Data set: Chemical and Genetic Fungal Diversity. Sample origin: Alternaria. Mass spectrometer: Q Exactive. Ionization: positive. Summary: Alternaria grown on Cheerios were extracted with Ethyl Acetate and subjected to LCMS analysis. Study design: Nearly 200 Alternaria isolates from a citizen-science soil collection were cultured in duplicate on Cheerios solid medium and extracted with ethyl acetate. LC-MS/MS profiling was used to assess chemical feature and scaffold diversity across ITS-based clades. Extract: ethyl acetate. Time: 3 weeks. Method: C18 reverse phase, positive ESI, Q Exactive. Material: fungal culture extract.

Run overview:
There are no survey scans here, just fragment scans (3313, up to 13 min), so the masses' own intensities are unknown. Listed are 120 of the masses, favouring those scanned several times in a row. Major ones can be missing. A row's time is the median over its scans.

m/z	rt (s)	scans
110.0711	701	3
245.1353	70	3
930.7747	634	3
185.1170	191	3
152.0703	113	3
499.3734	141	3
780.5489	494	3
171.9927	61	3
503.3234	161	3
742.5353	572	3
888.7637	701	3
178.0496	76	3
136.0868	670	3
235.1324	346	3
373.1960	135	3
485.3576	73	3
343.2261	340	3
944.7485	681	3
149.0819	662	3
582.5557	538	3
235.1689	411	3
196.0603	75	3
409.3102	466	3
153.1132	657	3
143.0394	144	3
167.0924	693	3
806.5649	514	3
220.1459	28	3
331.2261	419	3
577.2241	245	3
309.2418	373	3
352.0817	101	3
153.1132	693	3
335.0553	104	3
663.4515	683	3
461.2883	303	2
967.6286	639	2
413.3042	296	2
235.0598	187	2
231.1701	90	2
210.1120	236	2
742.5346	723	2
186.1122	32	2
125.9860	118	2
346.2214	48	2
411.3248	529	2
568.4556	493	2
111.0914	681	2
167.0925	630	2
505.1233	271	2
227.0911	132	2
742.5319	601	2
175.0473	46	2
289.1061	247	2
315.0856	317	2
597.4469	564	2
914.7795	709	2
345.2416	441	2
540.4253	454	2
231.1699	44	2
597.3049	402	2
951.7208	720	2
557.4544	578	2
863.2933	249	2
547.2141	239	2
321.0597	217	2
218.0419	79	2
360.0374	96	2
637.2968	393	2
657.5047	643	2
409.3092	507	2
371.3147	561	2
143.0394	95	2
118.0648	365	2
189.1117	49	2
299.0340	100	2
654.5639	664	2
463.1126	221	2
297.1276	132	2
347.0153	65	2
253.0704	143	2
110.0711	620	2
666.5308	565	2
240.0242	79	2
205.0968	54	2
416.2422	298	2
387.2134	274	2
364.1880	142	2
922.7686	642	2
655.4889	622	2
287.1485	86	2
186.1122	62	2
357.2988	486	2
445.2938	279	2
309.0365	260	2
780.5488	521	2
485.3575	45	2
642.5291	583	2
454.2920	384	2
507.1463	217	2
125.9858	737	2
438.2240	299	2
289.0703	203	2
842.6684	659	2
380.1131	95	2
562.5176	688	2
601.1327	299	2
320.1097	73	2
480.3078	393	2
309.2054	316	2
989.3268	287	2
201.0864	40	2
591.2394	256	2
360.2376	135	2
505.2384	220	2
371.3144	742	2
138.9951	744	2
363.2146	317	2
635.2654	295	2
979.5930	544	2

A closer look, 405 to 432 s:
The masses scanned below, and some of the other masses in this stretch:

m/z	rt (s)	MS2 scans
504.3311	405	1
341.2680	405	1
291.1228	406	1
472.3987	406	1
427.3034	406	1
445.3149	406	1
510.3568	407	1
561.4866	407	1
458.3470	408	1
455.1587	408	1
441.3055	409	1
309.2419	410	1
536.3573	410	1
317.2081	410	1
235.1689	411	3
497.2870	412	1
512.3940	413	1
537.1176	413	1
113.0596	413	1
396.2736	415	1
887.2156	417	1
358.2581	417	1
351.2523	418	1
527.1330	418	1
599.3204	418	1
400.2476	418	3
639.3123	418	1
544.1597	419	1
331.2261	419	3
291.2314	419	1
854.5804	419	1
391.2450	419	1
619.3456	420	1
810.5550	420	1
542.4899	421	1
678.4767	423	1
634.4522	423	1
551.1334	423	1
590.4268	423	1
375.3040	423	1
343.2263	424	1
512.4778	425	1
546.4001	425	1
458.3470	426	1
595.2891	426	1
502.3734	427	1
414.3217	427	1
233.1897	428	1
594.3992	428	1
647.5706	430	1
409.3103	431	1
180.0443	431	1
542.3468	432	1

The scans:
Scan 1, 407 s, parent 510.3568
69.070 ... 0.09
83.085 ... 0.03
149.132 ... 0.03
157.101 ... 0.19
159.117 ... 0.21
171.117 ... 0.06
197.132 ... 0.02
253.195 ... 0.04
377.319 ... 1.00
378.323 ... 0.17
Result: Ion formula probably C32H48NO4+. Confidence 0.88.
Peaks:
- 69.070 = C5H9+
- 157.101 = C12H13+
- 159.117 = C12H15+
- 171.117 = C13H15+
- 253.195 = C19H25+
- 377.319 = C28H41+ (loss of C4H7NO4)

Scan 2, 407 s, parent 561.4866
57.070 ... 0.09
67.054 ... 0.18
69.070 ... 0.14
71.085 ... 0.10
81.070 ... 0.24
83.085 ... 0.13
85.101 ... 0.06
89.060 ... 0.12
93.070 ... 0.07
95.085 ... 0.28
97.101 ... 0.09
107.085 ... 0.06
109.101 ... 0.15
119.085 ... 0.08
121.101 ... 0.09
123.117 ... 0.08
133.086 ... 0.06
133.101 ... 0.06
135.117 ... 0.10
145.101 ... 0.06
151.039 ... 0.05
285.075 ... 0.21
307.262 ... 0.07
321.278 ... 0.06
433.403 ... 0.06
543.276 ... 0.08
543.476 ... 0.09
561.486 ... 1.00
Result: The ion is C36H65O4+. Confidence 0.99.
Peaks:
- 57.070 = C4H9+
- 67.054 = C5H7+
- 69.070 = C5H9+
- 71.085 = C5H11+
- 81.070 = C6H9+
- 83.085 = C6H11+
- 85.101 = C6H13+
- 93.070 = C7H9+
- 95.085 = C7H11+
- 97.101 = C7H13+
- 107.085 = C8H11+
- 109.101 = C8H13+
- 119.085 = C9H11+
- 123.117 = C9H15+
- 133.101 = C10H13+
- 135.117 = C10H15+
- 145.101 = C11H13+
- 151.039 = C8H7O3+
- 307.262 = C20H35O2+
- 321.278 = C21H37O2+
- 433.403 = C29H53O2+ (loss of C7H12O2)
- 543.476 = C36H63O3+ (loss of H2O)
- 561.486 = precursor

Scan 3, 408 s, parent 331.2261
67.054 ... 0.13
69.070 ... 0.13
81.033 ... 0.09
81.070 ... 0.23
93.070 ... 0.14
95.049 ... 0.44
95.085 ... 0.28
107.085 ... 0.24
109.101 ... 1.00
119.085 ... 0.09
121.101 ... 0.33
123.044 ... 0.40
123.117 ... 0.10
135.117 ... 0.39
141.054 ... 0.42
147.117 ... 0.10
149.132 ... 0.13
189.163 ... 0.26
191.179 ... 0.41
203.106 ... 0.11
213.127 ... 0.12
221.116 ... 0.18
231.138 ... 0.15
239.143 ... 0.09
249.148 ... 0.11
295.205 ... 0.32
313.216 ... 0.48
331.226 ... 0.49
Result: C21H31O3+; most likely C21H30O3 as [M+H]+. No structure assigned. Confidence 0.89.
Peaks:
- 67.054 = C5H7+
- 69.070 = C5H9+
- 81.033 = C5H5O+
- 81.070 = C6H9+
- 93.070 = C7H9+
- 95.049 = C6H7O+
- 95.085 = C7H11+
- 107.085 = C8H11+
- 109.101 = C8H13+
- 119.085 = C9H11+
- 123.044 = C7H7O2+
- 123.117 = C9H15+
- 135.117 = C10H15+ (loss of C11H16O3)
- 141.054 = C7H9O3+ (loss of C14H22)
- 147.117 = C11H15+ (loss of C10H16O3)
- 149.132 = C11H17+ (loss of C10H14O3)
- 189.163 = C14H21+ (loss of C7H10O3)
- 191.179 = C14H23+ (loss of C7H8O3)
- 203.106 = C13H15O2+ (loss of C8H16O)
- 213.127 = C15H17O+ (loss of C6H14O2)
- 221.116 = C13H17O3+ (loss of C8H14)
- 231.138 = C15H19O2+ (loss of C6H12O)
- 249.148 = C15H21O3+ (loss of C6H10)
- 295.205 = C21H27O+ (loss of 2 H2O)
- 313.216 = C21H29O2+ (loss of H2O)
- 331.226 = precursor

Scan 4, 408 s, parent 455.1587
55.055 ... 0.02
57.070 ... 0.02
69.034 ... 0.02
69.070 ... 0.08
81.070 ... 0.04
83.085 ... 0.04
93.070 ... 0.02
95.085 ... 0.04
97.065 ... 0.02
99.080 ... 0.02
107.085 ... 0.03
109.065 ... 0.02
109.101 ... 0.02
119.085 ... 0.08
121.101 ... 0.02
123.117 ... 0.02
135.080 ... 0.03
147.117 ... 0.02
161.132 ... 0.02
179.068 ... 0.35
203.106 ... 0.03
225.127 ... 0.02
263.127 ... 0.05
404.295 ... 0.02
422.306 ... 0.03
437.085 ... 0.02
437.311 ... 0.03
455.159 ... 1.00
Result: Ion formula probably C24H29ClNaO5+. Confidence 0.63.
Peaks:
- 55.055 = C4H7+
- 57.070 = C4H9+
- 69.034 = C4H5O+
- 69.070 = C5H9+
- 81.070 = C6H9+
- 83.085 = C6H11+
- 93.070 = C7H9+
- 95.085 = C7H11+
- 97.065 = C6H9O+
- 99.080 = C6H11O+
- 107.085 = C8H11+
- 109.065 = C7H9O+
- 109.101 = C8H13+
- 119.085 = C9H11+
- 123.117 = C9H15+
- 135.080 = C9H11O+
- 147.117 = C11H15+
- 161.132 = C12H17+
- 179.068 = C8H12NaO3+
- 203.106 = C13H15O2+
- 225.127 = C16H17O+
- 263.127 = C15H19O4+ (loss of C9H10ClNaO)
- 455.159 = precursor

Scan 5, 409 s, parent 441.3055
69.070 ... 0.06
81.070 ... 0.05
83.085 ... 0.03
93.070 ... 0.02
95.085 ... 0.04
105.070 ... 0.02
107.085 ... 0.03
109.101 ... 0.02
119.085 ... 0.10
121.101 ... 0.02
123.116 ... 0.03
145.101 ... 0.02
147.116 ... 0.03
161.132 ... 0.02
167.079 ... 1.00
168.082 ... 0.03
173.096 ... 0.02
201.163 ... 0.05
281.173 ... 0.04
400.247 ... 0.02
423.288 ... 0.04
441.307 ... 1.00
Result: Candidate ion formulas, none certain: C22H41N4O5+, score 0.09. By mass alone: 119.085 C9H11+, 69.070 C5H9+.

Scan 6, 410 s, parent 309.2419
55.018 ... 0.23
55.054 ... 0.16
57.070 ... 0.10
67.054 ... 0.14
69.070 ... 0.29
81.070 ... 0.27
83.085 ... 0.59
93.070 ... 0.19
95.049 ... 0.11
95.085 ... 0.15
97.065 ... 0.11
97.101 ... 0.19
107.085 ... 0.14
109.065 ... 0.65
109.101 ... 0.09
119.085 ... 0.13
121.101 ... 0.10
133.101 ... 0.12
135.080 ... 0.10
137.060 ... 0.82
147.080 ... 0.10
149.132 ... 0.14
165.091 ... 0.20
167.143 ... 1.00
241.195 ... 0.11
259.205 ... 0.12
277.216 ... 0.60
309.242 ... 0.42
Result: The ion is C19H33O3+. Confidence 0.94.
Peaks:
- 55.018 = C3H3O+
- 55.054 = C4H7+
- 57.070 = C4H9+
- 67.054 = C5H7+
- 69.070 = C5H9+
- 81.070 = C6H9+
- 83.085 = C6H11+
- 93.070 = C7H9+
- 95.049 = C6H7O+
- 95.085 = C7H11+
- 97.065 = C6H9O+
- 97.101 = C7H13+
- 107.085 = C8H11+
- 109.065 = C7H9O+
- 109.101 = C8H13+
- 119.085 = C9H11+ (loss of C10H22O3)
- 133.101 = C10H13+ (loss of C9H20O3)
- 135.080 = C9H11O+ (loss of C10H22O2)
- 137.060 = C8H9O2+ (loss of C11H24O)
- 147.080 = C10H11O+
- 149.132 = C11H17+ (loss of C8H16O3)
- 165.091 = C10H13O2+ (loss of C9H20O)
- 167.143 = C11H19O+ (loss of C8H14O2)
- 241.195 = C18H25+
- 259.205 = C18H27O+
- 277.216 = C18H29O2+ (loss of CH4O)
- 309.242 = precursor

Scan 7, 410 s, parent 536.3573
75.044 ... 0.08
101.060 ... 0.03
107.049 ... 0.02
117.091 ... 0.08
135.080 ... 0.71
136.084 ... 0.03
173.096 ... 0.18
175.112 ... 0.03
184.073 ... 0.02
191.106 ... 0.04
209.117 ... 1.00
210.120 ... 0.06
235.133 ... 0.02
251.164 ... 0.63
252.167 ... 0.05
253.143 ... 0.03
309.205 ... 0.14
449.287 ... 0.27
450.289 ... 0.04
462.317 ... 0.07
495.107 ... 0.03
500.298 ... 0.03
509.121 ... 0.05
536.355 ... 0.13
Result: C30H50NO7+; most likely C30H46O7 as [M+NH4]+. No structure assigned. Confidence 0.96. Class: Benzene and substituted derivatives.
Peaks:
- 75.044 = C3H7O2+
- 117.091 = C6H13O2+
- 135.080 = C9H11O+
- 173.096 = C12H13O+
- 209.117 = C12H17O3+
- 251.164 = C15H23O3+
- 309.205 = C18H29O4+
- 536.355 = precursor

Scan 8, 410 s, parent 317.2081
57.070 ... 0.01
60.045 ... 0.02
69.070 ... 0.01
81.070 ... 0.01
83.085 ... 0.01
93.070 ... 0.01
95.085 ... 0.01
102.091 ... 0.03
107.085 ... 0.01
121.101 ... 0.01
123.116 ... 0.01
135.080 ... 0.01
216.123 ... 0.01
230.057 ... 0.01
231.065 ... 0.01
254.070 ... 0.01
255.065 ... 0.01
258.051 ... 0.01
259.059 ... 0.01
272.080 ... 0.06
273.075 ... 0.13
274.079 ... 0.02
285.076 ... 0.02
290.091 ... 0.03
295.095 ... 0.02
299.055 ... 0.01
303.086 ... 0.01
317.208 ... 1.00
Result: Ion formula probably C18H30NaO3+. A better scan would help confirm this.

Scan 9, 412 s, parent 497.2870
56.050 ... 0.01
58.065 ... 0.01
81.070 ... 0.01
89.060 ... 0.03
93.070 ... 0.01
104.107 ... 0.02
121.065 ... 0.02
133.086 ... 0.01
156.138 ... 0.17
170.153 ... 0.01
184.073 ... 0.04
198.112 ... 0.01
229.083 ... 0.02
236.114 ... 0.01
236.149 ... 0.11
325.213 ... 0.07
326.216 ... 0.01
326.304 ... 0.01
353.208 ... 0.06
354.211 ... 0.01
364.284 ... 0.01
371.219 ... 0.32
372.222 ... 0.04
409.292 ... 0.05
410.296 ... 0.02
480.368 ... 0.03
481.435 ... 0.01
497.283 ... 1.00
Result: By mass alone: 156.138 C9H18NO+, 121.065 C8H9O+, 104.107 C5H14NO+, 89.060 C4H9O2+.

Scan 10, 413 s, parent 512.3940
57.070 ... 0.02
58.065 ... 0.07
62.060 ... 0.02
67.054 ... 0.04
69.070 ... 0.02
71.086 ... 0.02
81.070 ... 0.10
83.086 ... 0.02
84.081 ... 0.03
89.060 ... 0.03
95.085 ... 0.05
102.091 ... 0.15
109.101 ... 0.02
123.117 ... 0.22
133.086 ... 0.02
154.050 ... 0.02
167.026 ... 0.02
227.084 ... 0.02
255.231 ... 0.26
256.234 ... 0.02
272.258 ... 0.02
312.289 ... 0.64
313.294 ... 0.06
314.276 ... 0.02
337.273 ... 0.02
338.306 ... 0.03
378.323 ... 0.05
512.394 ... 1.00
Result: C29H54NO6+; most likely C29H53NO6 as [M+H]+. No structure assigned. Confidence 0.74.
Ranked candidates for C29H53NO6 [M+H]+:
- CCCCCCCCCCCCCC(=O)OCCN1C(C)(C)CC(OC(=O)CCC(=O)O)CC1(C)C (in silico): 17%
- something else: 83%
Peaks:
- 58.065 = C3H8N+
- 67.054 = C5H7+
- 81.070 = C6H9+
- 84.081 = C5H10N+
- 95.085 = C7H11+
- 102.091 = C5H12NO+
- 123.117 = C9H15+
- 255.231 = C16H31O2+
- 312.289 = C19H38NO2+
- 338.306 = C21H40NO2+ (loss of C8H14O4)
- 512.394 = precursor

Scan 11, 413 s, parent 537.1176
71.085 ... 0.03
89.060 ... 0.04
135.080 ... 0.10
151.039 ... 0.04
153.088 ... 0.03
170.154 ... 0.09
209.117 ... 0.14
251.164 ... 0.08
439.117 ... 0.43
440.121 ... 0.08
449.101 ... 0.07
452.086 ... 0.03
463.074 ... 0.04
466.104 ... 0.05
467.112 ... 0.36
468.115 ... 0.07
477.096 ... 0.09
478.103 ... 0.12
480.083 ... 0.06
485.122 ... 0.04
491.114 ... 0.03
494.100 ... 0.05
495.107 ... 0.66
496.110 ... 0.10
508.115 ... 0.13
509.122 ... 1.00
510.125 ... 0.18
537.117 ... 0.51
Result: Mass differences fit CO to 509.122, C2H2O to 495.107. By mass alone: 170.154 C10H20NO+, 135.080 C9H11O+.

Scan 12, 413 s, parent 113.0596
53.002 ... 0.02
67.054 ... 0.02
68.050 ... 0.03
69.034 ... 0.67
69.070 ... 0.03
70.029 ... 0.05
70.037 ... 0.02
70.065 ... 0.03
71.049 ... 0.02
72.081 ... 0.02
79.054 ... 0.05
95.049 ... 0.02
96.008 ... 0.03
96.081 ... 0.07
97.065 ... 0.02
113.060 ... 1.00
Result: Tentatively (Hydroxyethyl)methacrylate, C=C(C)C(=O)OCCO (C6H10O3, [M+H-H2O]+). Confidence 0.67.
Ranked candidates for C6H10O3 [M+H-H2O]+:
- (Hydroxyethyl)methacrylate, C=C(C)C(=O)OCCO: 67%
- something else: 33%
Peaks:
- 69.034 = C4H5O+ (loss of C2H4O)
- 69.070 = C5H9+ (loss of CO2)
- 113.060 = precursor

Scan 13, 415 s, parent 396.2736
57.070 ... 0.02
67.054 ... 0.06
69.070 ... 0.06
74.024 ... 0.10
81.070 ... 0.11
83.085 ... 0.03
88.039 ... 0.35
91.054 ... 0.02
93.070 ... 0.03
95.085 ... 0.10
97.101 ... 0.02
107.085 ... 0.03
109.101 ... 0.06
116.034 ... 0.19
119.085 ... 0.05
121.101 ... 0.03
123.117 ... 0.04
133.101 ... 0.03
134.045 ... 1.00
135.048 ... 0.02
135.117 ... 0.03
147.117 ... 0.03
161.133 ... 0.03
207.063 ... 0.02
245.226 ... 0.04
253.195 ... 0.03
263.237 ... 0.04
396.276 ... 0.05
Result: C22H38NO5+; most likely C22H37NO5 as [M+H]+. No structure assigned. Confidence 0.98.
Peaks:
- 67.054 = C5H7+
- 69.070 = C5H9+
- 74.024 = C2H4NO2+
- 81.070 = C6H9+
- 88.039 = C3H6NO2+
- 95.085 = C7H11+
- 109.101 = C8H13+
- 116.034 = C4H6NO3+
- 119.085 = C9H11+
- 134.045 = C4H8NO4+
- 396.276 = precursor

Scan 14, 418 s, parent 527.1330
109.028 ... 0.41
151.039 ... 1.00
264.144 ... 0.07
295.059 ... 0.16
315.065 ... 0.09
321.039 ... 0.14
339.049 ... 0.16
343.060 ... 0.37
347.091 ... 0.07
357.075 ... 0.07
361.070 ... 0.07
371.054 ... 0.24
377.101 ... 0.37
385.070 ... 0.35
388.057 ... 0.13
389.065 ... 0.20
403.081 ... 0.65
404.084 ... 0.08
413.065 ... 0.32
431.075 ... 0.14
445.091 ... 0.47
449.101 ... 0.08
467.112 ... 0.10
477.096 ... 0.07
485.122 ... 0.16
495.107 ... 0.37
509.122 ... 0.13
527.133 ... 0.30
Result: C30H23O9+; most likely C30H22O9 as [M+H]+. No structure assigned. Confidence 0.95.
Peaks:
- 109.028 = C6H5O2+
- 151.039 = C8H7O3+
- 295.059 = C17H11O5+
- 315.065 = C20H11O4+
- 339.049 = C18H11O7+ (loss of C12H12O2)
- 343.060 = C21H11O5+ (loss of C9H12O4)
- 347.091 = C21H15O5+ (loss of C9H8O4)
- 357.075 = C22H13O5+ (loss of C8H10O4)
- 361.070 = C21H13O6+ (loss of C9H10O3)
- 377.101 = C22H17O6+ (loss of C8H6O3)
- 385.070 = C23H13O6+ (loss of C7H10O3)
- 388.057 = C22H12O7+•
- 389.065 = C22H13O7+ (loss of C8H10O2)
- 403.081 = C23H15O7+ (loss of C7H8O2)
- 413.065 = C24H13O7+ (loss of C6H10O2)
- 431.075 = C24H15O8+ (loss of C6H8O)
- 445.091 = C25H17O8+ (loss of C5H6O)
- 449.101 = C28H17O6+ (loss of C2H6O3)
- 467.112 = C28H19O7+ (loss of C2H4O2)
- 477.096 = C29H17O7+
- 485.122 = C28H21O8+ (loss of C2H2O)
- 495.107 = C29H19O8+ (loss of CH4O)
- 509.122 = C30H21O8+ (loss of H2O)
- 527.133 = precursor

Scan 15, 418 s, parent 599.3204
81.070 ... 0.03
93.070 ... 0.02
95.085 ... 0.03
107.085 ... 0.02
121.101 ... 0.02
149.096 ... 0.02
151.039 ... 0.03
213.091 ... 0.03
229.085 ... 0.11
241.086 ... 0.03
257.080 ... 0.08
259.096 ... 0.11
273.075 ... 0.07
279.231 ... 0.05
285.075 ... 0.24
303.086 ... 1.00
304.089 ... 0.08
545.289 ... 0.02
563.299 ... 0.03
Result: The ion is C34H47O9+. Confidence 0.97.
Peaks:
- 229.085 = C14H13O3+
- 257.080 = C15H13O4+
- 259.096 = C15H15O4+
- 273.075 = C15H13O5+
- 279.231 = C18H31O2+
- 285.075 = C16H13O5+
- 303.086 = C16H15O6+

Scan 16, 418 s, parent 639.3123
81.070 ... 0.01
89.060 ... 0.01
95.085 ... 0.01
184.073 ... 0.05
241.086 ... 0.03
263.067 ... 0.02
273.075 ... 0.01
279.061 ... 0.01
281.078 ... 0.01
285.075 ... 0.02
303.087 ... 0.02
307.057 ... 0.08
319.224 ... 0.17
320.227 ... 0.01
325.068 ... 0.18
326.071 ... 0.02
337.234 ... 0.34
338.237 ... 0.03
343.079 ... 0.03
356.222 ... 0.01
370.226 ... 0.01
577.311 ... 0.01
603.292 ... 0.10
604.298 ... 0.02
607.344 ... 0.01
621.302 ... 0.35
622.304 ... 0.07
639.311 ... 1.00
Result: C34H48NaO10+; most likely C34H48O10 as [M+Na]+. No structure assigned. Confidence 0.98.
Ranked candidates for C34H48O10 [M+Na]+:
- CCCCCC(O)C(O)CC=CCCCCCCCC(=O)OCc1cc(OC)cc(O)c1Oc1cc(C)cc(O)c1C(=O)O (in silico): 9%
- CCCCCC=CCC(O)C(O)CCCCCCCC(=O)OCc1cc(OC)cc(O)c1Oc1cc(C)cc(O)c1C(=O)O (in silico): 3%
- something else: 88%
Peaks:
- 241.086 = C15H13O3+
- 263.067 = C15H12NaO3+
- 285.075 = C16H13O5+
- 307.057 = C16H12NaO5+
- 319.224 = C18H32NaO3+
- 325.068 = C16H14NaO6+
- 337.234 = C18H34NaO4+
- 343.079 = C16H16NaO7+
- 621.302 = C34H46NaO9+ (loss of H2O)
- 639.311 = precursor

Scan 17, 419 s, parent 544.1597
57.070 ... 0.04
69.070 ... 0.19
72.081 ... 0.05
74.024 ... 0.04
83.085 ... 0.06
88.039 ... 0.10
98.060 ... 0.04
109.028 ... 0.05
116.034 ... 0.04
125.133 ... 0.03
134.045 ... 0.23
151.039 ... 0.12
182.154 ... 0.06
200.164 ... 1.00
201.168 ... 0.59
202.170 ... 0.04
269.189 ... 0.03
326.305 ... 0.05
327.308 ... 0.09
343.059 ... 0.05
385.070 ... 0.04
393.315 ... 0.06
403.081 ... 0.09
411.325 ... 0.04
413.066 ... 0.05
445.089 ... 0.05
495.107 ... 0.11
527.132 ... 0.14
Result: Appears at about the same time as scan 14, and the two masses fit one molecule, C30H22O9, as [M+H]+ there and [M+NH4]+ here. That would make the ion C30H26NO9+.

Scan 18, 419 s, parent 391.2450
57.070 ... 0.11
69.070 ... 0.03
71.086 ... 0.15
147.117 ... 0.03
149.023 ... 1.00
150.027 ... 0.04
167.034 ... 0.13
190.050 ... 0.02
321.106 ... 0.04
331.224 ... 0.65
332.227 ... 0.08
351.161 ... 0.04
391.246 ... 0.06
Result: C21H36NaO5+; most likely C21H36O5 as [M+Na]+. No structure assigned. Confidence 0.92.
Ranked candidates for C21H36O5 [M+Na]+:
- 1,2r-diacetoxy-4r-hydroxy-n-heptadeca-16-yne, C#CCCCCCCCCCCCC(O)CC(COC(C)=O)OC(C)=O: 10%
- [(2R,4R)-2-acetyloxy-1-hydroxyheptadec-16-yn-4-yl] acetate, C#CCCCCCCCCCCCC(CC(CO)OC(C)=O)OC(C)=O: 10%
- 1,4r-diacetoxy-2r-hydroxy-n-heptadec-16-yne, C#CCCCCCCCCCCCC(CC(O)COC(C)=O)OC(C)=O: 4%
- something else: 76%
Peaks:
- 57.070 = C4H9+
- 71.086 = C5H11+
- 149.023 = C8H5O3+
- 167.034 = C8H7O4+
- 331.224 = C19H32NaO3+ (loss of C2H4O2)
- 391.246 = precursor

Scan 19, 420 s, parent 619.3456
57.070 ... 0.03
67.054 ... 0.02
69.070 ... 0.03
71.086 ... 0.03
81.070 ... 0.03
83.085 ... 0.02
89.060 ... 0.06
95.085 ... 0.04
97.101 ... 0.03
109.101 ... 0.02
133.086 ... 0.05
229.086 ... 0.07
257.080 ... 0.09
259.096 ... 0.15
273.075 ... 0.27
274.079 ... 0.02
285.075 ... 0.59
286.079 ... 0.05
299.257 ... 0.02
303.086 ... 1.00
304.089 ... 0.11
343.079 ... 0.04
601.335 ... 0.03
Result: Candidate ion formulas, none certain: C33H48N4NaO6+, score 0.14. By mass alone: 89.060 C4H9O2+.

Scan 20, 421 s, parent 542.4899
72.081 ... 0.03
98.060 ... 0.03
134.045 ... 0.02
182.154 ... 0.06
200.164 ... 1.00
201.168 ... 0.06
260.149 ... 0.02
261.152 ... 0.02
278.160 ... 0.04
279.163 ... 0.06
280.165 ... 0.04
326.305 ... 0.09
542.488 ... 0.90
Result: Ion formula probably C31H64N3O4+. Confidence 0.58.
Peaks:
- 182.154 = C11H20NO+
- 200.164 = C11H22NO2+
- 326.305 = C20H40NO2+
- 542.488 = precursor

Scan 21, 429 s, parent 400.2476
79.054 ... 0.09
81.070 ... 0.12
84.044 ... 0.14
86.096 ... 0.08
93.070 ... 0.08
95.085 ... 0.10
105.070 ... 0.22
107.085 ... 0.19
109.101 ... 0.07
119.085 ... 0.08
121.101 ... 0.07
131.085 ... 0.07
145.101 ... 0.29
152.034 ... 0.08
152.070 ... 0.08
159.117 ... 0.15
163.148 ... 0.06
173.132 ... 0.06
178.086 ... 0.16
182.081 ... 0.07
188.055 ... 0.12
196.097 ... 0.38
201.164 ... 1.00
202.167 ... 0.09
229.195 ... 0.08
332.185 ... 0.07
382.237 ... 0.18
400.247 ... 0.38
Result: Tentative: Altersetin (C24H33NO4, [M+H]+), CC=CC=CC1C=CC2CC(C)CCC2C1(C)C(O)=C1C(=O)C(C(C)O)N=C1O, or a close isomer. Could also be CC=CC=CC1C=CC2CC(C)CCC2C1(C)C(=O)c1c(O)[nH]c(C(C)O)c1O.
Peaks:
- 79.054 = C6H7+
- 81.070 = C6H9+
- 84.044 = C4H6NO+
- 93.070 = C7H9+
- 95.085 = C7H11+
- 105.070 = C8H9+
- 107.085 = C8H11+
- 109.101 = C8H13+
- 119.085 = C9H11+
- 131.085 = C10H11+
- 145.101 = C11H13+
- 152.034 = C7H6NO3+
- 152.070 = C8H10NO2+
- 159.117 = C12H15+
- 163.148 = C12H19+
- 173.132 = C13H17+
- 178.086 = C10H12NO2+
- 182.081 = C9H12NO3+
- 196.097 = C10H14NO3+
- 201.164 = C15H21+ (loss of C9H13NO4)
- 332.185 = C19H26NO4+ (loss of C5H8)
- 382.237 = C24H32NO3+ (loss of H2O)
- 400.247 = precursor

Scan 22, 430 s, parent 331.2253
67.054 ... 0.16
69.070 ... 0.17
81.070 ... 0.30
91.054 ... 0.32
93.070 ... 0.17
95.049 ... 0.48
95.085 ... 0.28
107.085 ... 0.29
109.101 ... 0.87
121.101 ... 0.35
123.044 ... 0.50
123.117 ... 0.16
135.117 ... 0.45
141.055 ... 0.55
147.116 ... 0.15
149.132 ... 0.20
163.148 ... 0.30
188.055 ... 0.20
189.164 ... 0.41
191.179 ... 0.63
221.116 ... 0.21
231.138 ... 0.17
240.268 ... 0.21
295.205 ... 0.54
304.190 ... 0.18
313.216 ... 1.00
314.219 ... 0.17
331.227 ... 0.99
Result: C21H31O3+; most likely C21H30O3 as [M+H]+. No structure assigned. Confidence 0.89.
Peaks:
- 67.054 = C5H7+
- 69.070 = C5H9+
- 81.070 = C6H9+
- 91.054 = C7H7+
- 93.070 = C7H9+
- 95.049 = C6H7O+
- 95.085 = C7H11+
- 107.085 = C8H11+
- 109.101 = C8H13+
- 123.044 = C7H7O2+
- 123.117 = C9H15+
- 135.117 = C10H15+ (loss of C11H16O3)
- 141.055 = C7H9O3+ (loss of C14H22)
- 147.116 = C11H15+ (loss of C10H16O3)
- 149.132 = C11H17+ (loss of C10H14O3)
- 163.148 = C12H19+ (loss of C9H12O3)
- 189.164 = C14H21+ (loss of C7H10O3)
- 191.179 = C14H23+ (loss of C7H8O3)
- 221.116 = C13H17O3+ (loss of C8H14)
- 231.138 = C15H19O2+ (loss of C6H12O)
- 295.205 = C21H27O+ (loss of 2 H2O)
- 313.216 = C21H29O2+ (loss of H2O)
- 331.227 = precursor

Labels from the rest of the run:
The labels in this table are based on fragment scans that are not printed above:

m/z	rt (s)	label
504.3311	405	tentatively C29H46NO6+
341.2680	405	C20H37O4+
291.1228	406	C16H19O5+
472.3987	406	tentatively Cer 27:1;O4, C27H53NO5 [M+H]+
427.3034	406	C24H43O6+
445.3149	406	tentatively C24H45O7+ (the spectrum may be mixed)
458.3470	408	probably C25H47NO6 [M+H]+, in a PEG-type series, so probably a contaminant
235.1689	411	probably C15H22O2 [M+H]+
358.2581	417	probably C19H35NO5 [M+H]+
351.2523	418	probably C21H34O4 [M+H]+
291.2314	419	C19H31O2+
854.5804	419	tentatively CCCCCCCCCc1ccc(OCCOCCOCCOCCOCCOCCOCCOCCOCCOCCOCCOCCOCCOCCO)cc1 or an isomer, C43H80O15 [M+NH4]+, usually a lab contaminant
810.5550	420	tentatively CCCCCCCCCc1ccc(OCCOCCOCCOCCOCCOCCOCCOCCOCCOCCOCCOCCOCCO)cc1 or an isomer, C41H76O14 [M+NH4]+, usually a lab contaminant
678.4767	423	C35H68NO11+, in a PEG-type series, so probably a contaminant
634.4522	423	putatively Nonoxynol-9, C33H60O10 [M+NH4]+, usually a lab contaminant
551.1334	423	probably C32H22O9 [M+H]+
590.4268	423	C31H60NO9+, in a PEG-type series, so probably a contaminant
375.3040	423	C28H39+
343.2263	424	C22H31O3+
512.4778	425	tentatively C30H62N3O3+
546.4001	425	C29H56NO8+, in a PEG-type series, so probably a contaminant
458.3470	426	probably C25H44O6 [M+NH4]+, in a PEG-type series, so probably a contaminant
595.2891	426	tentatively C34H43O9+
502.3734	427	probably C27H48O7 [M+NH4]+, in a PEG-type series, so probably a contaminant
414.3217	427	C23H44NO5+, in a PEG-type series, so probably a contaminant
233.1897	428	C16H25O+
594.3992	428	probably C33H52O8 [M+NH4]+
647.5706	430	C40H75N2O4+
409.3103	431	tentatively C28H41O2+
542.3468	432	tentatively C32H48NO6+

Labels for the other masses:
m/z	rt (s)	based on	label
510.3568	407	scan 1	tentatively C32H48NO4+
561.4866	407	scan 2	C36H65O4+
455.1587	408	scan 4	tentatively C24H29ClNaO5+
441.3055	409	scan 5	unlabelled
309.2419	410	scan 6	C19H33O3+
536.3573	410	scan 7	probably C30H46O7 [M+NH4]+
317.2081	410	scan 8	tentatively C18H30NaO3+
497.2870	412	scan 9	unlabelled
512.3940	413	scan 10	probably C29H53NO6 [M+H]+
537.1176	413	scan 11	unlabelled
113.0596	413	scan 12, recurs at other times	tentatively (Hydroxyethyl)methacrylate, C6H10O3 [M+H-H2O]+, usually a lab contaminant (perhaps background, or a peak's tail)
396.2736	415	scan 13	probably C22H37NO5 [M+H]+
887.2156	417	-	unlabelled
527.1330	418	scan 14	probably C30H22O9 [M+H]+
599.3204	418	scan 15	C34H47O9+
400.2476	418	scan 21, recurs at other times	tentatively Altersetin or an isomer, C24H33NO4 [M+H]+ (perhaps background, or a peak's tail)
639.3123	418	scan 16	probably C34H48O10 [M+Na]+
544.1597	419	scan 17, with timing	probably [M+NH4]+ of the molecule that gives 527.1330 (C30H22O9)
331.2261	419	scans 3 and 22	probably C21H30O3 [M+H]+
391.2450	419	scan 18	probably C21H36O5 [M+Na]+
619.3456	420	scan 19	unlabelled
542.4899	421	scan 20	tentatively C31H64N3O4+
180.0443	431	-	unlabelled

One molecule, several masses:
- At 418 s, 2 masses probably come from one molecule, C30H22O9: 527.1330 [M+H]+ and 544.1597 [M+NH4]+.